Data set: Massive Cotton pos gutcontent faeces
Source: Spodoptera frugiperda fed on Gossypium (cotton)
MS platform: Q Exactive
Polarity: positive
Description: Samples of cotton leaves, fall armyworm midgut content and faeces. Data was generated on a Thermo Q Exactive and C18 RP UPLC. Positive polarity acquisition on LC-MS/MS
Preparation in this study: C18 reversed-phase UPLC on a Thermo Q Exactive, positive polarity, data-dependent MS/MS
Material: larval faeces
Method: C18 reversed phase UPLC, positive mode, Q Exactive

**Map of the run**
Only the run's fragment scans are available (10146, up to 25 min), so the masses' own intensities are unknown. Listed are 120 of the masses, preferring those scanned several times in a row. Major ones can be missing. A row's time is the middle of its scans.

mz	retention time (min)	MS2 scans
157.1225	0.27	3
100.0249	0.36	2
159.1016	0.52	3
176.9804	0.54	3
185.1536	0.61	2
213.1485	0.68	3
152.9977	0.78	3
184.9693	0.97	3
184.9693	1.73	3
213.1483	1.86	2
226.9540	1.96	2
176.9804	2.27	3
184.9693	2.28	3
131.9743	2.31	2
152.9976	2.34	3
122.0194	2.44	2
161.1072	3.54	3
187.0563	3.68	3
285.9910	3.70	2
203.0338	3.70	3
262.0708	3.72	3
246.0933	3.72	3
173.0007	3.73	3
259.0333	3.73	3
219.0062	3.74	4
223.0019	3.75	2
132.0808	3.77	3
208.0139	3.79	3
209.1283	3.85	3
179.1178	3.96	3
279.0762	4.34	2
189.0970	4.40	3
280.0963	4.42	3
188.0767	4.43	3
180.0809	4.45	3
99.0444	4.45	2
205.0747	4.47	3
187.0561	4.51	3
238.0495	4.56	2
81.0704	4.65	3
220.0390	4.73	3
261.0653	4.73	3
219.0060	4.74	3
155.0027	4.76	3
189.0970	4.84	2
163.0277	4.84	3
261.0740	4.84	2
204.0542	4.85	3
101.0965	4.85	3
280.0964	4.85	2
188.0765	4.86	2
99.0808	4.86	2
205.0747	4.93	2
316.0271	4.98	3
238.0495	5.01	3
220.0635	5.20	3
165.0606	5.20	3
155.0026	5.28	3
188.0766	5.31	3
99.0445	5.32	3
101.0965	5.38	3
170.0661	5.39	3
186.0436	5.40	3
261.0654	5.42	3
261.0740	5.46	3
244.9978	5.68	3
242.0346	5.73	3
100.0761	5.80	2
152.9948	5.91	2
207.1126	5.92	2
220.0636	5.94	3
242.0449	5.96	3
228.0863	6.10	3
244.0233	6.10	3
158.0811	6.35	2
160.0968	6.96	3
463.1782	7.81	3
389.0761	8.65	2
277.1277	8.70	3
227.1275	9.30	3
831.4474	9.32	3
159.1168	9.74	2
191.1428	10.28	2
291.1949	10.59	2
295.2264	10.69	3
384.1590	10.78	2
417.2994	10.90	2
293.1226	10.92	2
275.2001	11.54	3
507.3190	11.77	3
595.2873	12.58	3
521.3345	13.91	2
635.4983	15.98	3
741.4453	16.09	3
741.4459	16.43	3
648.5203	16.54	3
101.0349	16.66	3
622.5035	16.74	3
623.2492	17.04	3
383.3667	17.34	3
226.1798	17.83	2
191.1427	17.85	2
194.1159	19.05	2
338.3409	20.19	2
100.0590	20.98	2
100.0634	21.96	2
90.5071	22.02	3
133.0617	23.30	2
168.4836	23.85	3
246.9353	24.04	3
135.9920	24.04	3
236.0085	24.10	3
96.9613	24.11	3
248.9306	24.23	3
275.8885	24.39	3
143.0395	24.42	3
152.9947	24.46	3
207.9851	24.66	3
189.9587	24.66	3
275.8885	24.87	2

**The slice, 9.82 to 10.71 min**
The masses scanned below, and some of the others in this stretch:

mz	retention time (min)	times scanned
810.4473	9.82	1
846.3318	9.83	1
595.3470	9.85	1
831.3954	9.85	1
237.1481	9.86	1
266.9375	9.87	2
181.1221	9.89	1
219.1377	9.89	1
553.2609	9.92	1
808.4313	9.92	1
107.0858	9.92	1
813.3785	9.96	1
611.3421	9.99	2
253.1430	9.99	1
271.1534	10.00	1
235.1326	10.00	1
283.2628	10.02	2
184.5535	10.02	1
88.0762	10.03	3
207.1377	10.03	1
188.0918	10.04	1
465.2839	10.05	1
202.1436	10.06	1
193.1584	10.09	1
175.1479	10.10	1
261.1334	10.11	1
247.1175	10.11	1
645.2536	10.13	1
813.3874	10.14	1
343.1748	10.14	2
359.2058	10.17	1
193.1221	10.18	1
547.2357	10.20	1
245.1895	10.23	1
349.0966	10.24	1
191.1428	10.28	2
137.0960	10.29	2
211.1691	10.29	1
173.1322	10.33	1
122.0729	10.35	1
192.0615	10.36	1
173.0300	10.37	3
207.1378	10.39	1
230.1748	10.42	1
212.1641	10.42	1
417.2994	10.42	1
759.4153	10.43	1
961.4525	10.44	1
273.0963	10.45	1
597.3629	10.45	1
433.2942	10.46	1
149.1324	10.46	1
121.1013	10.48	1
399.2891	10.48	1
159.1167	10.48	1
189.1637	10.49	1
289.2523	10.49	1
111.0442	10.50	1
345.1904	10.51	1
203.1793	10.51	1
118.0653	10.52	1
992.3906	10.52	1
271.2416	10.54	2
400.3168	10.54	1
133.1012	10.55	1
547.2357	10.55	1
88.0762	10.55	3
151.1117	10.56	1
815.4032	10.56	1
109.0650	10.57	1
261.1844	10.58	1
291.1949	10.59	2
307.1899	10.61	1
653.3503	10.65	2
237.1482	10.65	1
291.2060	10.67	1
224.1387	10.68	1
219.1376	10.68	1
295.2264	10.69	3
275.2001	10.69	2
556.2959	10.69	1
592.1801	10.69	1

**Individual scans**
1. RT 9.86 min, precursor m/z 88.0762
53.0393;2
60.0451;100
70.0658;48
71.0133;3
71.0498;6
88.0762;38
Likely formula C4H9NO ([M+H]+, ion C4H10NO+). Estimated probability 0.91.
Possible structures for C4H9NO [M+H]+ (probability): 43% N-ethylacetamide, CCNC(C)=O | 6% 3-methylazetidin-2-ol, CC1CNC1O | 6% 1-methylazetidin-2-ol, CN1CCC1O | 4% 2-methylazetidin-2-ol, CC1(O)CCN1 | 41% none of these
Peak assignments: 60.0451 C2H6NO+ loss of C2H4 | 70.0658 C4H8N+ loss of H2O | 71.0498 C4H7O+ loss of NH3 | 88.0762 C4H10NO+ (precursor)

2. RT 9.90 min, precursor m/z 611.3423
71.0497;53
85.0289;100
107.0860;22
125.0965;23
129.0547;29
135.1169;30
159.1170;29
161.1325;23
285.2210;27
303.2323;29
The ion is C32H51O11+. Estimated probability 1.00.
Possible structures for C32H50O11 [M+H]+ (probability): 12% linifolioside, C=CC1(C)C=C2C(=O)CC3C(C)(C)C(OC4OC(CO)C(O)C(O)C4OC4OC(C)C(O)C(O)C4O)CCC3(C)C2CC1 | 88% none of these
Peak assignments: 71.0497 C4H7O+ | 85.0289 C4H5O2+ | 107.0860 C8H11+ | 125.0965 C8H13O+ | 129.0547 C6H9O3+ | 135.1169 C10H15+ | 159.1170 C12H15+ | 161.1325 C12H17+ | 285.2210 C20H29O+ | 303.2323 C20H31O2+

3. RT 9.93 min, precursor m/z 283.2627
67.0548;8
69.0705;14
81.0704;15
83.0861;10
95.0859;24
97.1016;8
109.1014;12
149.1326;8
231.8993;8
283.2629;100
Likely formula C18H34O2 ([M+H]+, ion C18H35O2+). Estimated probability 0.71.
Peak assignments: 67.0548 C5H7+ | 69.0705 C5H9+ | 81.0704 C6H9+ | 83.0861 C6H11+ | 95.0859 C7H11+ | 97.1016 C7H13+ | 109.1014 C8H13+ | 149.1326 C11H17+ | 283.2629 C18H35O2+ (precursor)

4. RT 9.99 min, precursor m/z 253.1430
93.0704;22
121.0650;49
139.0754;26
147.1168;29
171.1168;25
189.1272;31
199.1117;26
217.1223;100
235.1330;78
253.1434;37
The ion is C14H21O4+. Estimated probability 1.00.
Peak assignments: 93.0704 C7H9+ | 121.0650 C8H9O+ | 139.0754 C8H11O2+ | 147.1168 C11H15+ | 171.1168 C13H15+ | 189.1272 C13H17O+ loss of CH2O2 + H2O | 199.1117 C14H15O+ loss of 3 H2O | 217.1223 C14H17O2+ loss of 2 H2O | 235.1330 C14H19O3+ loss of H2O | 253.1434 C14H21O4+ (precursor)

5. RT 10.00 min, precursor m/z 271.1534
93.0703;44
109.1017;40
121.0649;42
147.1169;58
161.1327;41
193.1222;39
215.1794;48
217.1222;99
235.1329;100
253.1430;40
The ion is C14H23O5+. Estimated probability 0.99.
Peak assignments: 93.0703 C7H9+ | 109.1017 C8H13+ | 121.0649 C8H9O+ | 147.1169 C11H15+ | 161.1327 C12H17+ | 193.1222 C12H17O2+ loss of C2H6O3 | 217.1222 C14H17O2+ loss of 3 H2O | 235.1329 C14H19O3+ loss of 2 H2O

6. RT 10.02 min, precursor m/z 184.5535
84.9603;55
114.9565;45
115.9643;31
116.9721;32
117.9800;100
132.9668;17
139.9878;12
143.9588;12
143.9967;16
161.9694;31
Likely inorganic or metal-containing ion. Estimated probability 0.65.

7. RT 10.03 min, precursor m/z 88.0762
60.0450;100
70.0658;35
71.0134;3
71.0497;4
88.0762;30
Likely formula C4H9NO ([M+H]+, ion C4H10NO+). Estimated probability 0.90.
Possible structures for C4H9NO [M+H]+ (probability): 43% N-ethylacetamide, CCNC(C)=O | 6% 3-methylazetidin-2-ol, CC1CNC1O | 6% 1-methylazetidin-2-ol, CN1CCC1O | 4% 2-methylazetidin-2-ol, CC1(O)CCN1 | 41% none of these
Peak assignments: 60.0450 C2H6NO+ loss of C2H4 | 70.0658 C4H8N+ loss of H2O | 71.0497 C4H7O+ loss of NH3 | 88.0762 C4H10NO+ (precursor)

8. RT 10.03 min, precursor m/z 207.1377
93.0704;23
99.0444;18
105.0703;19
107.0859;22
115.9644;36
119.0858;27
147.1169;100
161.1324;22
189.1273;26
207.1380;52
The ion is C13H19O2+. Estimated probability 0.99.
Peak assignments: 93.0704 C7H9+ | 99.0444 C5H7O2+ | 105.0703 C8H9+ | 107.0859 C8H11+ | 119.0858 C9H11+ loss of C4H8O2 | 147.1169 C11H15+ loss of C2H4O2 | 161.1324 C12H17+ loss of CH2O2 | 189.1273 C13H17O+ loss of H2O | 207.1380 C13H19O2+ (precursor)

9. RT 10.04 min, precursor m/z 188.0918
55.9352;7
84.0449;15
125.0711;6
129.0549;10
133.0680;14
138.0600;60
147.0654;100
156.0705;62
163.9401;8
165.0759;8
Best ion formula, uncertain: C8H14NO4+. Much of the strong signal is not assigned to this ion.

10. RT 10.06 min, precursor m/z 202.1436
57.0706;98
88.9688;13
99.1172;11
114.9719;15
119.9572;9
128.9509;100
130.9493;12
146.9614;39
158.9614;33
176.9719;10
The ion is C10H20NO3+. Much of the strong signal is not assigned to this ion.

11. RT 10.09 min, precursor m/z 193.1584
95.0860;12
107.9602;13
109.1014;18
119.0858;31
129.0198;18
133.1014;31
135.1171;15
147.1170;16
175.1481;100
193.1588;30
The ion is C13H21O+. Estimated probability 1.00.
Possible structures (probability): 15% Ionone, CC(=O)C=CC1C(C)=CCCC1(C)C as [M+H]+ | 3% 4-(6,6-dimethyl-2-bicyclo[3.1.1]hept-2-enyl)butan-2-one, CC(=O)CCC1=CCC2CC1C2(C)C as [M+H]+ | 3% C=C1CCC(O)C(C)(C)C1CCC(C)=O as [M+H-H2O]+ | 79% none of these
Peak assignments: 95.0860 C7H11+ loss of C6H10O | 109.1014 C8H13+ loss of C5H8O | 119.0858 C9H11+ loss of C4H10O | 133.1014 C10H13+ loss of C3H8O | 135.1171 C10H15+ loss of C3H6O | 147.1170 C11H15+ loss of C2H6O | 175.1481 C13H19+ loss of H2O | 193.1588 C13H21O+ (precursor)

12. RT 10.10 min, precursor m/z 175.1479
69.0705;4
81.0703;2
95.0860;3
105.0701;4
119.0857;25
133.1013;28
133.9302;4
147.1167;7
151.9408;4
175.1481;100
The ion is C13H19+. Estimated probability 1.00.
Possible structures for C13H20O [M+H-H2O]+ (probability): 12% 2,5,5-trimethyl-1,3,6,7-tetrahydronaphthalen-2-ol, CC1(O)CC=C2C(=CCCC2(C)C)C1 | 3% CC1=CC2=CC(O)CC(C)(C)C2CC1 (in silico) | 85% none of these
Peak assignments: 69.0705 C5H9+ | 81.0703 C6H9+ loss of C7H10 | 95.0860 C7H11+ loss of C6H8 | 105.0701 C8H9+ loss of C5H10 | 119.0857 C9H11+ loss of C4H8 | 133.1013 C10H13+ loss of C3H6 | 147.1167 C11H15+ loss of C2H4 | 175.1481 C13H19+ (precursor)

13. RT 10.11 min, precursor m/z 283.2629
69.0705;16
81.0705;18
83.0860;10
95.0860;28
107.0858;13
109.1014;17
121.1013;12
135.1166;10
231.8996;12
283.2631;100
The ion is C18H35O2+. Estimated probability 1.00.
Peak assignments: 69.0705 C5H9+ | 81.0705 C6H9+ | 83.0860 C6H11+ | 95.0860 C7H11+ | 107.0858 C8H11+ | 109.1014 C8H13+ | 121.1013 C9H13+ | 135.1166 C10H15+ | 283.2631 C18H35O2+ (precursor)

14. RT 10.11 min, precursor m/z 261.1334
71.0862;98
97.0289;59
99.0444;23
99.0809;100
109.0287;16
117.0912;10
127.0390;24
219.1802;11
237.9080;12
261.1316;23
The ion is C12H21O6+. Estimated probability 1.00.
Peak assignments: 71.0862 C5H11+ | 97.0289 C5H5O2+ | 99.0444 C5H7O2+ | 99.0809 C6H11O+ | 109.0287 C6H5O2+ | 117.0912 C6H13O2+ | 127.0390 C6H7O3+ | 261.1316 C12H21O6+ (precursor)

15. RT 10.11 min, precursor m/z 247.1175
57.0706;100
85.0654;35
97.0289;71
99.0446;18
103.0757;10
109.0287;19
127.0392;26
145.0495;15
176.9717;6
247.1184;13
The ion is C11H19O6+. Estimated probability 1.00.
Peak assignments: 57.0706 C4H9+ | 85.0654 C5H9O+ | 97.0289 C5H5O2+ | 99.0446 C5H7O2+ | 103.0757 C5H11O2+ | 109.0287 C6H5O2+ | 127.0392 C6H7O3+ | 145.0495 C6H9O4+ | 247.1184 C11H19O6+ (precursor)

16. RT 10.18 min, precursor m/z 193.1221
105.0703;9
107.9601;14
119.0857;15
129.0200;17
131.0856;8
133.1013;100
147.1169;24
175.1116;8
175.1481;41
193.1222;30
The ion is C12H17O2+. Estimated probability 1.00.
Peak assignments: 105.0703 C8H9+ loss of C4H8O2 | 119.0857 C9H11+ loss of C3H6O2 | 131.0856 C10H11+ loss of C2H6O2 | 133.1013 C10H13+ loss of C2H4O2 | 147.1169 C11H15+ loss of CH2O2 | 175.1116 C12H15O+ loss of H2O | 193.1222 C12H17O2+ (precursor)

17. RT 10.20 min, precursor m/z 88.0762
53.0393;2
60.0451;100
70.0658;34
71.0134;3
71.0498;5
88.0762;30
Likely formula C4H9NO ([M+H]+, ion C4H10NO+). Estimated probability 0.90.
Possible structures for C4H9NO [M+H]+ (probability): 43% N-ethylacetamide, CCNC(C)=O | 6% 3-methylazetidin-2-ol, CC1CNC1O | 6% 1-methylazetidin-2-ol, CN1CCC1O | 4% 2-methylazetidin-2-ol, CC1(O)CCN1 | 41% none of these
Peak assignments: 60.0451 C2H6NO+ loss of C2H4 | 70.0658 C4H8N+ loss of H2O | 71.0498 C4H7O+ loss of NH3 | 88.0762 C4H10NO+ (precursor)

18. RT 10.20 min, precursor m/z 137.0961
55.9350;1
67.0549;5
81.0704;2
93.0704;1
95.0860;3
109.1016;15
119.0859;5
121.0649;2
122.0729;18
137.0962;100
The ion is C9H13O+. Estimated probability 1.00.
Peak assignments: 67.0549 C5H7+ loss of C4H6O | 81.0704 C6H9+ loss of C3H4O | 93.0704 C7H9+ loss of C2H4O | 95.0860 C7H11+ loss of C2H2O | 109.1016 C8H13+ loss of CO | 119.0859 C9H11+ loss of H2O | 121.0649 C8H9O+ loss of CH4 | 122.0729 C8H10O+• | 137.0962 C9H13O+ (precursor)

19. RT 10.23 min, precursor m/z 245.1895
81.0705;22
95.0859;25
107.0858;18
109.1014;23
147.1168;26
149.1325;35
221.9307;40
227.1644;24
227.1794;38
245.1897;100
The ion is C17H25O+. Estimated probability 0.99.
Peak assignments: 81.0705 C6H9+ | 95.0859 C7H11+ | 107.0858 C8H11+ | 109.1014 C8H13+ | 147.1168 C11H15+ loss of C6H10O | 149.1325 C11H17+ loss of C6H8O | 227.1794 C17H23+ loss of H2O | 245.1897 C17H25O+ (precursor)

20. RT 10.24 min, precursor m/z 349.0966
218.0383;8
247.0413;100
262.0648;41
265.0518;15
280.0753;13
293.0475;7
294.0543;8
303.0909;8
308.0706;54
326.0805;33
Tentative formulas, best first: C15H17N4O4S+ 0.47.

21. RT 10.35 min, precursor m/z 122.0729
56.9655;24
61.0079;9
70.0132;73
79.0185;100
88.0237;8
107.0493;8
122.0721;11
Small ions: 107.0493 C7H7O+, 79.0185 C5H3O+.

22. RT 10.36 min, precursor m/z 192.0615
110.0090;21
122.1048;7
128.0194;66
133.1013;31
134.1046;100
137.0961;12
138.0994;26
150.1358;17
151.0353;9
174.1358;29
Not annotated.

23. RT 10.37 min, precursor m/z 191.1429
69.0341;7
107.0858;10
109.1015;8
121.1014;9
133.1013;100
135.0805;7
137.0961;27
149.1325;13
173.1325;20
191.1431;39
The ion is C13H19O+. Estimated probability 1.00.
Peak assignments: 69.0341 C4H5O+ | 107.0858 C8H11+ loss of C5H8O | 109.1015 C8H13+ loss of C5H6O | 121.1014 C9H13+ loss of C4H6O | 133.1013 C10H13+ loss of C3H6O | 135.0805 C9H11O+ loss of C4H8 | 137.0961 C9H13O+ loss of C4H6 | 149.1325 C11H17+ loss of C2H2O | 173.1325 C13H17+ loss of H2O | 191.1431 C13H19O+ (precursor)

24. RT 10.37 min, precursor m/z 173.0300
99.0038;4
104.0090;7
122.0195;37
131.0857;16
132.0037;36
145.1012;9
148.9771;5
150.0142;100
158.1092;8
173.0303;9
No annotation.

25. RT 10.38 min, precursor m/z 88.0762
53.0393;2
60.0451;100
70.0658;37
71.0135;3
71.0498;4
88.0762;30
Likely formula C4H9NO ([M+H]+, ion C4H10NO+). Estimated probability 0.90.
Possible structures for C4H9NO [M+H]+ (probability): 43% N-ethylacetamide, CCNC(C)=O | 6% 3-methylazetidin-2-ol, CC1CNC1O | 6% 1-methylazetidin-2-ol, CN1CCC1O | 4% 2-methylazetidin-2-ol, CC1(O)CCN1 | 41% none of these
Peak assignments: 60.0451 C2H6NO+ loss of C2H4 | 70.0658 C4H8N+ loss of H2O | 71.0498 C4H7O+ loss of NH3 | 88.0762 C4H10NO+ (precursor)

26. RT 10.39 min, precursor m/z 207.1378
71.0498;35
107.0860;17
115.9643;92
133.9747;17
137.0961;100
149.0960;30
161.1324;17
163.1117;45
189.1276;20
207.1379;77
The ion is C13H19O2+. Estimated probability 1.00.
Possible structures for C13H18O2 [M+H]+ (probability): 19% CC1=CCC2(O1)C(C)=CC(=O)CC2(C)C | 12% 3,5,5-trimethyl-4-[(E)-3-oxobut-1-enyl]cyclohex-2-en-1-one, CC(=O)C=CC1C(C)=CC(=O)CC1(C)C | 7% 4-Oxo-b-ionone, CC(=O)C=CC1=C(C)C(=O)CCC1(C)C | 62% none of these
Peak assignments: 71.0498 C4H7O+ | 107.0860 C8H11+ | 137.0961 C9H13O+ loss of C4H6O | 149.0960 C10H13O+ loss of C3H6O | 161.1324 C12H17+ loss of CH2O2 | 163.1117 C11H15O+ loss of C2H4O | 189.1276 C13H17O+ loss of H2O | 207.1379 C13H19O2+ (precursor)

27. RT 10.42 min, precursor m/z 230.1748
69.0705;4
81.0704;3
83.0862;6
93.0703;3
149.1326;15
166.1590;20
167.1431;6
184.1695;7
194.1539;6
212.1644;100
Likely formula C12H23NO3 ([M+H]+, ion C12H24NO3+). Estimated probability 0.98.
Possible structures for C12H23NO3 [M+H]+ (probability): 21% 12-amino-12-oxododecanoic acid, NC(=O)CCCCCCCCCCC(=O)O (in silico) | 79% none of these
Peak assignments: 83.0862 C6H11+ | 149.1326 C11H17+ | 166.1590 C11H20N+ loss of CH2O2 + H2O | 167.1431 C11H19O+ loss of CH5NO2 | 184.1695 C11H22NO+ loss of CH2O2 | 194.1539 C12H20NO+ loss of 2 H2O | 212.1644 C12H22NO2+ loss of H2O

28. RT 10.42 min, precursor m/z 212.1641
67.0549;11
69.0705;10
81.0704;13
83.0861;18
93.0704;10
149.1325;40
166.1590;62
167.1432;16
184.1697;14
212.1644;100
Appears at about the same time as scan 27, and together they fit one molecule, C12H23NO3, as [M+H]+ there and [M+H-H2O]+ here. The ion is then C12H22NO2+.
Peak assignments: 67.0549 C5H7+ | 69.0705 C5H9+ | 81.0704 C6H9+ | 83.0861 C6H11+ | 93.0704 C7H9+ | 149.1325 C11H17+ loss of CH5NO2 | 166.1590 C11H20N+ loss of CH2O2 | 167.1432 C11H19O+ loss of CH3NO | 184.1697 C11H22NO+ loss of CO | 212.1644 C12H22NO2+ (precursor)

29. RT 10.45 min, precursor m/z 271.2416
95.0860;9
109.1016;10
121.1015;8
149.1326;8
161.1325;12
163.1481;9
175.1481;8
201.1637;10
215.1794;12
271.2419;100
The ion is C20H31+. Estimated probability 1.00.
Peak assignments: 95.0860 C7H11+ | 109.1016 C8H13+ | 121.1015 C9H13+ | 149.1326 C11H17+ | 161.1325 C12H17+ | 163.1481 C12H19+ | 175.1481 C13H19+ loss of C7H12 | 201.1637 C15H21+ loss of C5H10 | 215.1794 C16H23+ loss of C4H8 | 271.2419 C20H31+ (precursor)

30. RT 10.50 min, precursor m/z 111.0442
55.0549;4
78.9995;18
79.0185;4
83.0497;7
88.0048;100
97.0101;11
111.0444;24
Best ion formula, uncertain: C6H7O2+. This ion alone may not settle the call. Much of the strong signal is not assigned to this ion.

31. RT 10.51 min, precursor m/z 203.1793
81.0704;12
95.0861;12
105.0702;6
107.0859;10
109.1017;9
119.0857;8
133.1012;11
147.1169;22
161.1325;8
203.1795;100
The ion is C15H23+. Estimated probability 1.00.
Peak assignments: 81.0704 C6H9+ | 95.0861 C7H11+ | 105.0702 C8H9+ loss of C7H14 | 107.0859 C8H11+ loss of C7H12 | 109.1017 C8H13+ loss of C7H10 | 119.0857 C9H11+ loss of C6H12 | 133.1012 C10H13+ loss of C5H10 | 147.1169 C11H15+ loss of C4H8 | 161.1325 C12H17+ loss of C3H6 | 203.1795 C15H23+ (precursor)

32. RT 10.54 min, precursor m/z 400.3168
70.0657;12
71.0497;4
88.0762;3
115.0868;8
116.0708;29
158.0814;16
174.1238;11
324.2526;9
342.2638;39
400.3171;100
Small ions: 174.1238 C7H16N3O2+, 158.0814 C7H12NO3+, 116.0708 C5H10NO2+, 115.0868 C5H11N2O+, 88.0762 C4H10NO+, 71.0497 C4H7O+, 70.0657 C4H8N+. Commonly read as 70.0657 (proline immonium), though other structures fit. Tentative formulas, best first: C21H42N3O4+ 0.39.

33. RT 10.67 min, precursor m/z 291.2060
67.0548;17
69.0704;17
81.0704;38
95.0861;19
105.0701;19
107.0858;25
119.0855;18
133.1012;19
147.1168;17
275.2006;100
Small ions: 147.1168 C11H15+, 133.1012 C10H13+, 119.0855 C9H11+, 107.0858 C8H11+, 105.0701 C8H9+, 95.0861 C7H11+, 81.0704 C6H9+, 69.0704 C5H9+, 67.0548 C5H7+.

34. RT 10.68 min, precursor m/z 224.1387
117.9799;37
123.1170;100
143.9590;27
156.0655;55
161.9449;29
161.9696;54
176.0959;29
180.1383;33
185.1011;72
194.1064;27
Small ions: 123.1170 C9H15+.

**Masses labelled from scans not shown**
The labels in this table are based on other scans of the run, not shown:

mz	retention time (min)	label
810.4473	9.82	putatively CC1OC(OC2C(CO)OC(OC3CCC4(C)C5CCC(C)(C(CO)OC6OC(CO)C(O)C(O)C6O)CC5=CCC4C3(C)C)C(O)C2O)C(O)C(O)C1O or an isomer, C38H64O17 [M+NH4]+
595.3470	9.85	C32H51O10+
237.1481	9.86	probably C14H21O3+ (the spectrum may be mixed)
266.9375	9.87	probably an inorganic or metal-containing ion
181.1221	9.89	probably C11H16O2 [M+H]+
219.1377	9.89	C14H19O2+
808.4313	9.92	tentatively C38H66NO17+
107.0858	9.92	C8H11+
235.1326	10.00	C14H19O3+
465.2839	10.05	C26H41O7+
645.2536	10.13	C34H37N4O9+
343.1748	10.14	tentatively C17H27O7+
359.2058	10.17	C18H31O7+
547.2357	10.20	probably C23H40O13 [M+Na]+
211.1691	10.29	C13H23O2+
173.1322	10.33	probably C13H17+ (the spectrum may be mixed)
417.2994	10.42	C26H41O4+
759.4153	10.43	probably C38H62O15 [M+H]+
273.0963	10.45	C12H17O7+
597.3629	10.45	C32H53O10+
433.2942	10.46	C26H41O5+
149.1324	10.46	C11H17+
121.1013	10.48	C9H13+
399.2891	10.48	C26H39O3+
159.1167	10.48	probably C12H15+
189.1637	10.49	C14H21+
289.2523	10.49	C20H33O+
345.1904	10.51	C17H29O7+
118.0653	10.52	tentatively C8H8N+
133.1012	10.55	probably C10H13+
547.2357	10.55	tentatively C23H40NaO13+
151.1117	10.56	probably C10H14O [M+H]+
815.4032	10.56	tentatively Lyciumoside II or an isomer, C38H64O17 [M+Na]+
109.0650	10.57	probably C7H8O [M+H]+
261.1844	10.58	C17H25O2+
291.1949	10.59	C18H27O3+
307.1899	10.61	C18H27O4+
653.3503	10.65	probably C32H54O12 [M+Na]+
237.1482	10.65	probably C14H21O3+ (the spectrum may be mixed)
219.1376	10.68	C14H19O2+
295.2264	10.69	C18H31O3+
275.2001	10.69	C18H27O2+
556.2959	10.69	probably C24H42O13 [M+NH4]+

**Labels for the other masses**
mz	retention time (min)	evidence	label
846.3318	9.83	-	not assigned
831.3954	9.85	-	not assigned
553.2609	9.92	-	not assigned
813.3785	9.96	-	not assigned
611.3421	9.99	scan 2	C32H51O11+
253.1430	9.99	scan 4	C14H21O4+
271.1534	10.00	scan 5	C14H23O5+
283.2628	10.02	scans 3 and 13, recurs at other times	probably C18H34O2 [M+H]+ (perhaps background, or a peak's tail)
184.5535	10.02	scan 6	probably an inorganic or metal-containing ion
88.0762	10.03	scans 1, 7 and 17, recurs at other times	probably C4H9NO [M+H]+ (perhaps background, or a peak's tail)
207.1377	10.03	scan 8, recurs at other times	C13H19O2+ (perhaps background, or a peak's tail)
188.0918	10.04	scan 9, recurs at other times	tentatively C8H14NO4+ (the spectrum may be mixed) (perhaps background, or a peak's tail)
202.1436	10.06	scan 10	probably C10H20NO3+ (the spectrum may be mixed)
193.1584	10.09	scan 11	C13H21O+
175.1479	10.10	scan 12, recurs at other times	C13H19+ (perhaps background, or a peak's tail)
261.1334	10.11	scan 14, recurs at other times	C12H21O6+ (perhaps background, or a peak's tail)
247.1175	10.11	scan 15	C11H19O6+
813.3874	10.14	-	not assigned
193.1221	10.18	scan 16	C12H17O2+
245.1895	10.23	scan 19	C17H25O+
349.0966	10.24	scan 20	not assigned
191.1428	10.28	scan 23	C13H19O+
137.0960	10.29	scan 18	C9H13O+
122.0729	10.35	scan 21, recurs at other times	not assigned (perhaps background, or a peak's tail)
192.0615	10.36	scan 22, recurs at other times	not assigned (perhaps background, or a peak's tail)
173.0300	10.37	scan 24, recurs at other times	not assigned (perhaps background, or a peak's tail)
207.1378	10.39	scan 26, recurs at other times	C13H19O2+ (perhaps background, or a peak's tail)
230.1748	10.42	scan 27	probably C12H23NO3 [M+H]+
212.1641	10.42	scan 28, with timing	probably [M+H-H2O]+ of the molecule that gives 230.1748 (C12H23NO3)
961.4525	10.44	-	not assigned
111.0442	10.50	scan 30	tentatively C6H7O2+ (the spectrum may be mixed)
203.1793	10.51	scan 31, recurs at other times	C15H23+ (perhaps background, or a peak's tail)
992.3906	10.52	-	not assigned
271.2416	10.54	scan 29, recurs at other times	C20H31+ (perhaps background, or a peak's tail)
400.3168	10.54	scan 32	not assigned
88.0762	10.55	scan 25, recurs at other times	probably C4H9NO [M+H]+ (perhaps background, or a peak's tail)
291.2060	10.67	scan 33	not assigned
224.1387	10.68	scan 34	not assigned
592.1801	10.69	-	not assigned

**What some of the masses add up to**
- At 10.42 min, 2 masses probably come from one molecule, C12H23NO3: 230.1748 [M+H]+ and 212.1641 [M+H-H2O]+.